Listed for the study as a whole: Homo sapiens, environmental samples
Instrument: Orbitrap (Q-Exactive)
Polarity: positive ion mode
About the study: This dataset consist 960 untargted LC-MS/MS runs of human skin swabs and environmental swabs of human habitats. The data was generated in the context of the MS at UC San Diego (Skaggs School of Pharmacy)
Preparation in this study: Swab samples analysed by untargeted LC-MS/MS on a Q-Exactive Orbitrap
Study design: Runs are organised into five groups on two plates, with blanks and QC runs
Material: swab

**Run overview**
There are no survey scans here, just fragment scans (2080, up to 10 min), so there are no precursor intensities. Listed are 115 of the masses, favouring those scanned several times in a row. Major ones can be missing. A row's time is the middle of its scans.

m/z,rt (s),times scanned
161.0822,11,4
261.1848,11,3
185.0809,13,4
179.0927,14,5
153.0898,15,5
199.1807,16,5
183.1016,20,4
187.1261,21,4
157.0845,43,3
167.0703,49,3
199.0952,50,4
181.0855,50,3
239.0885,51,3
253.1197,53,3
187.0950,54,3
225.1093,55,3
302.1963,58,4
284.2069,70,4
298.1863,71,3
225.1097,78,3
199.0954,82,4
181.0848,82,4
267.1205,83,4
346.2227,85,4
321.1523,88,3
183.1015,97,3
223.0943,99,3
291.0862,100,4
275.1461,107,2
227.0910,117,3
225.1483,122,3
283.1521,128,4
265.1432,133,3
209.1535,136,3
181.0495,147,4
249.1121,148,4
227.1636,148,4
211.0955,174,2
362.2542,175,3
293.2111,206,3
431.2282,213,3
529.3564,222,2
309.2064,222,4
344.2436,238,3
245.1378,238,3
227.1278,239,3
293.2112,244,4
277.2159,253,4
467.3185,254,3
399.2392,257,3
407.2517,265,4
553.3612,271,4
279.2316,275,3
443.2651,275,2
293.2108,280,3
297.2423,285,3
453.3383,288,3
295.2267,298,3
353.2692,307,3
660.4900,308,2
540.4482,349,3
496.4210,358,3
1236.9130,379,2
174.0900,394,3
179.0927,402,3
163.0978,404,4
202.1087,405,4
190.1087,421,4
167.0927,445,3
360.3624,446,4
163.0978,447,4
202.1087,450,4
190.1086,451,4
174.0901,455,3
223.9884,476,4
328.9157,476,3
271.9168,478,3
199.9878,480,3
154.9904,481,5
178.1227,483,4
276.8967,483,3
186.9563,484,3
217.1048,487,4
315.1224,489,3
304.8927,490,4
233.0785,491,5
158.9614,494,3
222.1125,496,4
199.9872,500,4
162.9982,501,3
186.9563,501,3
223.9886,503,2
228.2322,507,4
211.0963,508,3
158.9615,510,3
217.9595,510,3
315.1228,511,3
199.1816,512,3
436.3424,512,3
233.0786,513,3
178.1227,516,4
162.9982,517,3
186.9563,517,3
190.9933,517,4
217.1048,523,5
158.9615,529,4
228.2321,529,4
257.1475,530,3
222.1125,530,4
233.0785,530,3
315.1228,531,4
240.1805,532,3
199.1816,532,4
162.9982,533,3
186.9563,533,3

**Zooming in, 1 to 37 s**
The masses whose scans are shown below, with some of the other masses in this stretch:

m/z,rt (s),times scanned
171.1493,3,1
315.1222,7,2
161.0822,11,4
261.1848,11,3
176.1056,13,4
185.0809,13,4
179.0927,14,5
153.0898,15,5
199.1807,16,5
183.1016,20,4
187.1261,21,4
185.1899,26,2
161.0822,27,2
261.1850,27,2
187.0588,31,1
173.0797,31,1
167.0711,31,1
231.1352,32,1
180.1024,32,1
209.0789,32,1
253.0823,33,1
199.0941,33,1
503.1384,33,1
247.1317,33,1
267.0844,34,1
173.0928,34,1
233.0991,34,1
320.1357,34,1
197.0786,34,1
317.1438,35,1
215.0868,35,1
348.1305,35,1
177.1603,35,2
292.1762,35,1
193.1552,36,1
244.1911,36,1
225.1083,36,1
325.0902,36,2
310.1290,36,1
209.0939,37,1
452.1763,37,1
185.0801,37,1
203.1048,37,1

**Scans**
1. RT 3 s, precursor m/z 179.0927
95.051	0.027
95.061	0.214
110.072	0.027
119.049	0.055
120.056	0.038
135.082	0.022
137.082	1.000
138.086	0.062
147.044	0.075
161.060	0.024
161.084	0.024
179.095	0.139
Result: C8H11N4O+; most likely C8H10N4O as [M+H]+. No structure assigned. This scan alone may not settle the call. (p = 0.85).
Fragment ions:
  179.095 precursor
  137.082 C6H9N4+ (C2H2O lost)
  95.061 C5H7N2+ (C3H4N2O lost)

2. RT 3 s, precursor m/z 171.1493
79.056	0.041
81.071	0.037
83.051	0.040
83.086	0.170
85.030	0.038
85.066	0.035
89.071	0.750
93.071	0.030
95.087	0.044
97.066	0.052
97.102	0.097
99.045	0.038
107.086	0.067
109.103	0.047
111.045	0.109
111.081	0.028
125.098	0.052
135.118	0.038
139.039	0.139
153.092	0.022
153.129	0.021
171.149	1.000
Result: C9H19N2O+; most likely C9H18N2O as [M+H]+. No structure assigned. (p = 0.90).
Fragment ions:
  171.149 precursor
  107.086 C8H11+
  97.102 C7H13+ (C2H6N2O lost)
  93.071 C7H9+
  89.071 C3H9N2O+ (C6H10 lost)
  83.086 C6H11+ (C3H8N2O lost)
Ranked candidates for C9H18N2O [M+H]+:
  3-Cyclohexyl-1,1-dimethylurea, CN(C)C(=O)NC1CCCCC1 (0.25)
  1-Cyclohexyl-3-ethylurea, CCNC(=O)NC1CCCCC1 (0.05)
  something else (0.70)

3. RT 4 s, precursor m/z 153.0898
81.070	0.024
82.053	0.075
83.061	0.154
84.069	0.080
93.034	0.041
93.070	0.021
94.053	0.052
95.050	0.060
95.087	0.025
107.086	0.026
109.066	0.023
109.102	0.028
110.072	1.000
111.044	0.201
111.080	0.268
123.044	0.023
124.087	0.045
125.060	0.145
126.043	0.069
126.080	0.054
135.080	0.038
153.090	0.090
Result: C9H13O2+; most likely C9H12O2 as [M+H]+. No structure assigned.

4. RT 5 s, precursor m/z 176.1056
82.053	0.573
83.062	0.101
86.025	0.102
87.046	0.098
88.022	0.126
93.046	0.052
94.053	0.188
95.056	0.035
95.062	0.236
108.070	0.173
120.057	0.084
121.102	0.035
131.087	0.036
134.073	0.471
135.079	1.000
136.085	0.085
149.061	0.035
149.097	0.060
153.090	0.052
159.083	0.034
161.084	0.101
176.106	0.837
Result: Small ions: 149.097 C10H13O+.

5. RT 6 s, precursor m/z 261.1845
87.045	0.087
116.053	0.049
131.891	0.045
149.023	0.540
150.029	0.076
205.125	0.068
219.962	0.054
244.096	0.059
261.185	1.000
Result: Best ion formula, uncertain: C17H25O2+. This scan alone may not settle the call.

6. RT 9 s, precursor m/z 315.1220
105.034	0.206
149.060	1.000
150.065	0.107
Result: Likely Diethylene glycol dibenzoate, O=C(OCCOCCOC(=O)c1ccccc1)c1ccccc1 or a close isomer (C18H18O5, [M+H]+). (p = 0.89).
Fragment ions:
  149.060 C9H9O2+
  105.034 C7H5O+
Ranked candidates for C18H18O5 [M+H]+:
  Diethylene glycol dibenzoate, O=C(OCCOCCOC(=O)c1ccccc1)c1ccccc1 (0.42)
  something else (0.58)

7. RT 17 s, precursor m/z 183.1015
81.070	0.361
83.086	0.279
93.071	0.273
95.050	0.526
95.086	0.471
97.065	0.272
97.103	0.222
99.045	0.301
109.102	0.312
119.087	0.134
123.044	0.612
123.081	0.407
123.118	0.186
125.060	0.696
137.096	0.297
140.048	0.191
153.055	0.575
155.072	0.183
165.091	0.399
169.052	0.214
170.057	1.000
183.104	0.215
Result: C10H15O3+; most likely C10H14O3 as [M+H]+. No structure assigned. (p = 0.85).
Fragment ions:
  183.104 precursor
  165.091 C10H13O2+ (H2O lost)
  153.055 C8H9O3+ (C2H6 lost)
  137.096 C9H13O+ (CH2O2 lost)
  125.060 C7H9O2+ (C3H6O lost)
  123.081 C8H11O+ (C2H4O2 lost)
  123.044 C7H7O2+ (C3H8O lost)
  109.102 C8H13+ (C2H2O3 lost)
  99.045 C5H7O2+ (C5H8O lost)
  97.065 C6H9O+ (C4H6O2 lost)
  95.086 C7H11+ (C3H4O3 lost)
  95.050 C6H7O+ (C4H8O2 lost)
  83.086 C6H11+
  81.070 C6H9+

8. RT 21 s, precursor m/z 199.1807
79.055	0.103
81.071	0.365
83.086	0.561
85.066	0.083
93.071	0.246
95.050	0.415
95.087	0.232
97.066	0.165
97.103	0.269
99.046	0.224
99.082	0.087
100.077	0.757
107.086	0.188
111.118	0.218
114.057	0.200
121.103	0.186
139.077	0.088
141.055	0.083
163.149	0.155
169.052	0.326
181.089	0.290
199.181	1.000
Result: Best ion formula, uncertain: C11H23N2O+. Another ion of the same compound would help confirm this.

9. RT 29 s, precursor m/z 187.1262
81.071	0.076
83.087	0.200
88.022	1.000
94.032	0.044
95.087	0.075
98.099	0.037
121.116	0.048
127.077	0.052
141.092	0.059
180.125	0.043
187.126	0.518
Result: [M+H]+ of C9H18N2S; best candidate, uncertain: 3-cyclohexyl-1,1-dimethylthiourea, CN(C)C(=S)NC1CCCCC1. (p = 0.65).
Fragment ions:
  187.126 precursor
  88.022 C3H6NS+ (C6H13N lost)
Ranked candidates for C9H18N2S [M+H]+:
  3-cyclohexyl-1,1-dimethylthiourea, CN(C)C(=S)NC1CCCCC1 (0.65)
  something else (0.35)

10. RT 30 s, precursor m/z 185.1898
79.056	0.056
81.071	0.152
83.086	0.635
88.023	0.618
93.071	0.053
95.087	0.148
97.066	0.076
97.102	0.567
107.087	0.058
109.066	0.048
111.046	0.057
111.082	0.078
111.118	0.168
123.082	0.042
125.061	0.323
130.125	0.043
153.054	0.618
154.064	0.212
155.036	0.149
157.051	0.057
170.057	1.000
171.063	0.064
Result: C12H25O+; most likely C12H24O as [M+H]+. No structure assigned. Much of the strong signal is not assigned to this ion.

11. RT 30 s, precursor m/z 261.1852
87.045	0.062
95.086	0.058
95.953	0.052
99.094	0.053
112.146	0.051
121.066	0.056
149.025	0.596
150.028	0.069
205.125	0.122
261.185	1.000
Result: Small ions: 121.066 C8H9O+, 95.086 C7H11+.

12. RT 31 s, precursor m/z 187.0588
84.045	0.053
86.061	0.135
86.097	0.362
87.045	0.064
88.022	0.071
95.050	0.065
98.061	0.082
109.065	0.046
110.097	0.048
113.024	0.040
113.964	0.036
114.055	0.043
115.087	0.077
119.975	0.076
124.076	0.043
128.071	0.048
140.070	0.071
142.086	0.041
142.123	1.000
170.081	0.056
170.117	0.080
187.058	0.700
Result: Small ions: 95.050 C6H7O+, 87.045 C4H7O2+, 84.045 C4H6NO+.

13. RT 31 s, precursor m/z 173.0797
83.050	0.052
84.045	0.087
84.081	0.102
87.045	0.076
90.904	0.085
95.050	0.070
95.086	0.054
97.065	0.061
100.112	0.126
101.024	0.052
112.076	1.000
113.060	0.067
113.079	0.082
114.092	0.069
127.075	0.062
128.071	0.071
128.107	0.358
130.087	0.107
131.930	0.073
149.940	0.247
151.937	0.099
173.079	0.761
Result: Small ions: 128.071 C6H10NO2+, 127.075 C7H11O2+, 113.060 C6H9O2+, 112.076 C6H10NO+, 101.024 C4H5O3+, 97.065 C6H9O+, 95.086 C7H11+, 95.050 C6H7O+, 87.045 C4H7O2+, 83.050 C5H7O+.

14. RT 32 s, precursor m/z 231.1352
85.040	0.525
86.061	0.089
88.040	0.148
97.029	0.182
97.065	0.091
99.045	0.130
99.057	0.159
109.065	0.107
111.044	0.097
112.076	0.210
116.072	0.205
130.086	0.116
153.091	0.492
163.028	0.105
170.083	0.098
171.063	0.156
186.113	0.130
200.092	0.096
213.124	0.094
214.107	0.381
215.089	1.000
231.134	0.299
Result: The ion is C13H20NaO2+. Another ion of the same compound would help confirm this. Much of the strong signal is not assigned to this ion.

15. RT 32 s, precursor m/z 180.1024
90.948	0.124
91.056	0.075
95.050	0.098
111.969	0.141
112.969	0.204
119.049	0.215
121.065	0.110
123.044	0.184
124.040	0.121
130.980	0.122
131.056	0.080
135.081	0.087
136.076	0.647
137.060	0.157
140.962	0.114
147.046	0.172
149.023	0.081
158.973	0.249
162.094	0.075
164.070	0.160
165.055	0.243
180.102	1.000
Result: The ion is C10H14NO2+. (p = 0.95).
Fragment ions:
  180.102 precursor
  164.070 C9H10NO2+ (CH4 lost)
  137.060 C8H9O2+ (C2H5N lost)
  136.076 C8H10NO+ (C2H4O lost)
  135.081 C9H11O+ (CH3NO lost)
  124.040 C6H6NO2+ (C4H8 lost)
  123.044 C7H7O2+ (C3H7N lost)
  121.065 C8H9O+ (C2H5NO lost)
  119.049 C8H7O+ (C2H7NO lost)
  95.050 C6H7O+ (C4H7NO lost)

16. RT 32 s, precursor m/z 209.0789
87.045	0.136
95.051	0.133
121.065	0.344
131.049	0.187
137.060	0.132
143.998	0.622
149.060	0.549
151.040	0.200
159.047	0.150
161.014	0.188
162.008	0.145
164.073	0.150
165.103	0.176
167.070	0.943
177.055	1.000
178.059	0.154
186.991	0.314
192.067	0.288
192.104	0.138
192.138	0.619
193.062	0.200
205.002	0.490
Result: Small ions: 87.045 C4H7O2+.

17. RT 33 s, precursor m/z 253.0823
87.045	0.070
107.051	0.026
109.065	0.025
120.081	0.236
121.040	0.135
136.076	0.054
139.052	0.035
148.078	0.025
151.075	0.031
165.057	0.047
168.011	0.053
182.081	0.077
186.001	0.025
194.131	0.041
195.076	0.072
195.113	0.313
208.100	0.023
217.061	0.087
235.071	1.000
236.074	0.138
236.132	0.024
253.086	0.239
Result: The ion is C11H13N2O5+. (p = 0.94).
Fragment ions:
  235.071 C11H11N2O4+ (H2O lost)
  217.061 C11H9N2O3+ (2 H2O lost)
  195.076 C9H11N2O3+ (C2H2O2 lost)
  182.081 C9H12NO3+ (C2HNO2 lost)
  136.076 C8H10NO+
  121.040 C6H5N2O+
  120.081 C8H10N+
  87.045 C4H7O2+

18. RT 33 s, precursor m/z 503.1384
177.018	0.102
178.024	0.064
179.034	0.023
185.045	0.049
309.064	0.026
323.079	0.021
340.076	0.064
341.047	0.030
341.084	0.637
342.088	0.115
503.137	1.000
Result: C19H28NaO14+; most likely C19H28O14 as [M+Na]+. No structure assigned. (p = 0.99). Likely class: Organooxygen compounds.
Fragment ions:
  503.137 precursor
  341.084 C13H18NaO9+
  340.076 C13H17NaO9+•
  185.045 C8H9O5+
  177.018 C9H5O4+
Ranked candidates for C19H28O14 [M+Na]+:
  COc1cc(O)cc(OC2OC(CO)C(O)C(O)C2O)c1OC1OC(CO)C(O)C(O)C1O (in silico) (0.11)
  COc1c(OC2OC(CO)C(O)C(O)C2O)ccc(OC2OC(CO)C(O)C(O)C2O)c1O (in silico) (0.04)
  COc1cc(OC2OC(CO)C(O)C(O)C2O)cc(O)c1OC1OC(CO)C(O)C(O)C1O (in silico) (0.04)
  something else (0.81)

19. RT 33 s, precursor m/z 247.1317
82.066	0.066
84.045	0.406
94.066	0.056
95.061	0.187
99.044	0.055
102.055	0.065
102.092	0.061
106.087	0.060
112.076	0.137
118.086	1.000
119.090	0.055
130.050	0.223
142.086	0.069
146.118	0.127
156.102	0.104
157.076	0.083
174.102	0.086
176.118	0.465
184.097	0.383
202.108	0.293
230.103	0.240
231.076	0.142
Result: Small ions: 174.102 C10H12N3+, 112.076 C6H10NO+, 102.092 C5H12NO+, 99.044 C5H7O2+, 95.061 C5H7N2+, 94.066 C6H8N+, 84.045 C4H6NO+, 82.066 C5H8N+. Often a marker: 84.045 (glutamate or glutamine fragment); isomers are possible.

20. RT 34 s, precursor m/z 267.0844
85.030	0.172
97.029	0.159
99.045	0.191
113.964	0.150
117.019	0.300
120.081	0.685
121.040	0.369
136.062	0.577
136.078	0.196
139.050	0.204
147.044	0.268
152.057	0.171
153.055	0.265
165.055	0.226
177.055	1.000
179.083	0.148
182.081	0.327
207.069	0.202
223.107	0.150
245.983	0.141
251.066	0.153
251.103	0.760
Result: Small ions: 153.055 C8H9O3+, 139.050 C6H7N2O2+, 136.062 C5H6N5+, 120.081 C8H10N+, 117.019 C4H5O4+, 99.045 C5H7O2+, 97.029 C5H5O2+. Often a marker: 136.062 (protonated adenine), 120.081 (phenylalanine immonium); isomers are possible.

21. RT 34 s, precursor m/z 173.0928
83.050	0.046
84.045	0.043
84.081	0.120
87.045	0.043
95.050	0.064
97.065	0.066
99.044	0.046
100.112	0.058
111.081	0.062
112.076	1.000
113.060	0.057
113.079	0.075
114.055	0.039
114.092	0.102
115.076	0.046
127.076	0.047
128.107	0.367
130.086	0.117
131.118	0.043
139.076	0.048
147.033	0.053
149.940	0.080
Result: C7H13N2O3+; most likely C7H12N2O3 as [M+H]+. No structure assigned. (p = 0.85).
Fragment ions:
  130.086 C6H12NO2+ (HNCO lost)
  115.076 C6H11O2+ (CH2N2O lost)
  114.092 C6H12NO+ (CHNO2 lost)
  113.060 C6H9O2+ (CH4N2O lost)
  112.076 C6H10NO+ (CH3NO2 lost)
  99.044 C5H7O2+ (C2H6N2O lost)
  97.065 C6H9O+ (CH4N2O2 lost)
  95.050 C6H7O+ (CH6N2O2 lost)
  87.045 C4H7O2+ (C3H6N2O lost)
  84.081 C5H10N+ (C2H3NO3 lost)
  84.045 C4H6NO+ (C3H7NO2 lost)
  83.050 C5H7O+ (C2H6N2O2 lost)

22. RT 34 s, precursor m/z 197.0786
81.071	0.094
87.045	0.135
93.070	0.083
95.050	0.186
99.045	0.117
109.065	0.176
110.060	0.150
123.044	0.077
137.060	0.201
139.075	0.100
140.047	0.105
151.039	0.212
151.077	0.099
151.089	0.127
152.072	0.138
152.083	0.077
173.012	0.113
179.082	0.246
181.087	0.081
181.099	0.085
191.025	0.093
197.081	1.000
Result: The ion is C10H13O4+.

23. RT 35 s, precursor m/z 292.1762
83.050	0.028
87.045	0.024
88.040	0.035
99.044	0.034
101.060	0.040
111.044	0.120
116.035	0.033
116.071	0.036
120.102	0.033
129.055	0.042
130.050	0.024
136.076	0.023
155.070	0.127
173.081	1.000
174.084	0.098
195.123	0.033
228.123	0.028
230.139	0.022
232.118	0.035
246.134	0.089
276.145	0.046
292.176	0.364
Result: The ion is C13H26NO6+. (p = 0.99).
Fragment ions:
  292.176 precursor
  276.145 C12H22NO6+ (CH4 lost)
  246.134 C11H20NO5+ (C2H6O lost)
  173.081 C8H13O4+
  155.070 C8H11O3+
  129.055 C6H9O3+
  111.044 C6H7O2+
  101.060 C5H9O2+

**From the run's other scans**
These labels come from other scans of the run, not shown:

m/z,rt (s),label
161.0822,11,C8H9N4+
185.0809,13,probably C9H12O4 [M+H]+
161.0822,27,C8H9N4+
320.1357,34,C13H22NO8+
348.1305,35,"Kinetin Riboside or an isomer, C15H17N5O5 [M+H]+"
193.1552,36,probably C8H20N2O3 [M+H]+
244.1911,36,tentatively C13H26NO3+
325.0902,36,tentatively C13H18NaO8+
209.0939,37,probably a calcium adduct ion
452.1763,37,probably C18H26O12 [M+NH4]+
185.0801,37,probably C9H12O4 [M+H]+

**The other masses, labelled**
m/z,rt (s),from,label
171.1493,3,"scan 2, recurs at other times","probably C9H18N2O [M+H]+ (perhaps background, or a peak's tail)"
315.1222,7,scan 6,"likely Diethylene glycol dibenzoate or an isomer, C18H18O5 [M+H]+, usually a lab contaminant"
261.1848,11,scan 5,tentatively C17H25O2+
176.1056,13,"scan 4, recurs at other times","unknown (perhaps background, or a peak's tail)"
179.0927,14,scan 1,probably C8H10N4O [M+H]+
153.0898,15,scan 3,probably C9H12O2 [M+H]+
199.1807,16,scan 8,tentatively C11H23N2O+
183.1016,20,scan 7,probably C10H14O3 [M+H]+
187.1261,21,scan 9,"tentatively 3-cyclohexyl-1,1-dimethylthiourea, C9H18N2S [M+H]+"
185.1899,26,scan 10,probably C12H24O [M+H]+ (the spectrum may be mixed)
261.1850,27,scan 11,unknown
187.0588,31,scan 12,unknown
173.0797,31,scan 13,unknown
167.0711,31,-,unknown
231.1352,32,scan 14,probably C13H20NaO2+ (the spectrum may be mixed)
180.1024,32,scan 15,C10H14NO2+
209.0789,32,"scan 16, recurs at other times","unknown (perhaps background, or a peak's tail)"
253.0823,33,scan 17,C11H13N2O5+
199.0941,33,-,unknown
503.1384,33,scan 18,probably C19H28O14 [M+Na]+
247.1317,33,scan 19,unknown
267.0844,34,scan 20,unknown
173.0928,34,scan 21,probably C7H12N2O3 [M+H]+
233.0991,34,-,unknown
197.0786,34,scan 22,probably C10H13O4+
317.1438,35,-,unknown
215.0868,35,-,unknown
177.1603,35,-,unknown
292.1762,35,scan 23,C13H26NO6+
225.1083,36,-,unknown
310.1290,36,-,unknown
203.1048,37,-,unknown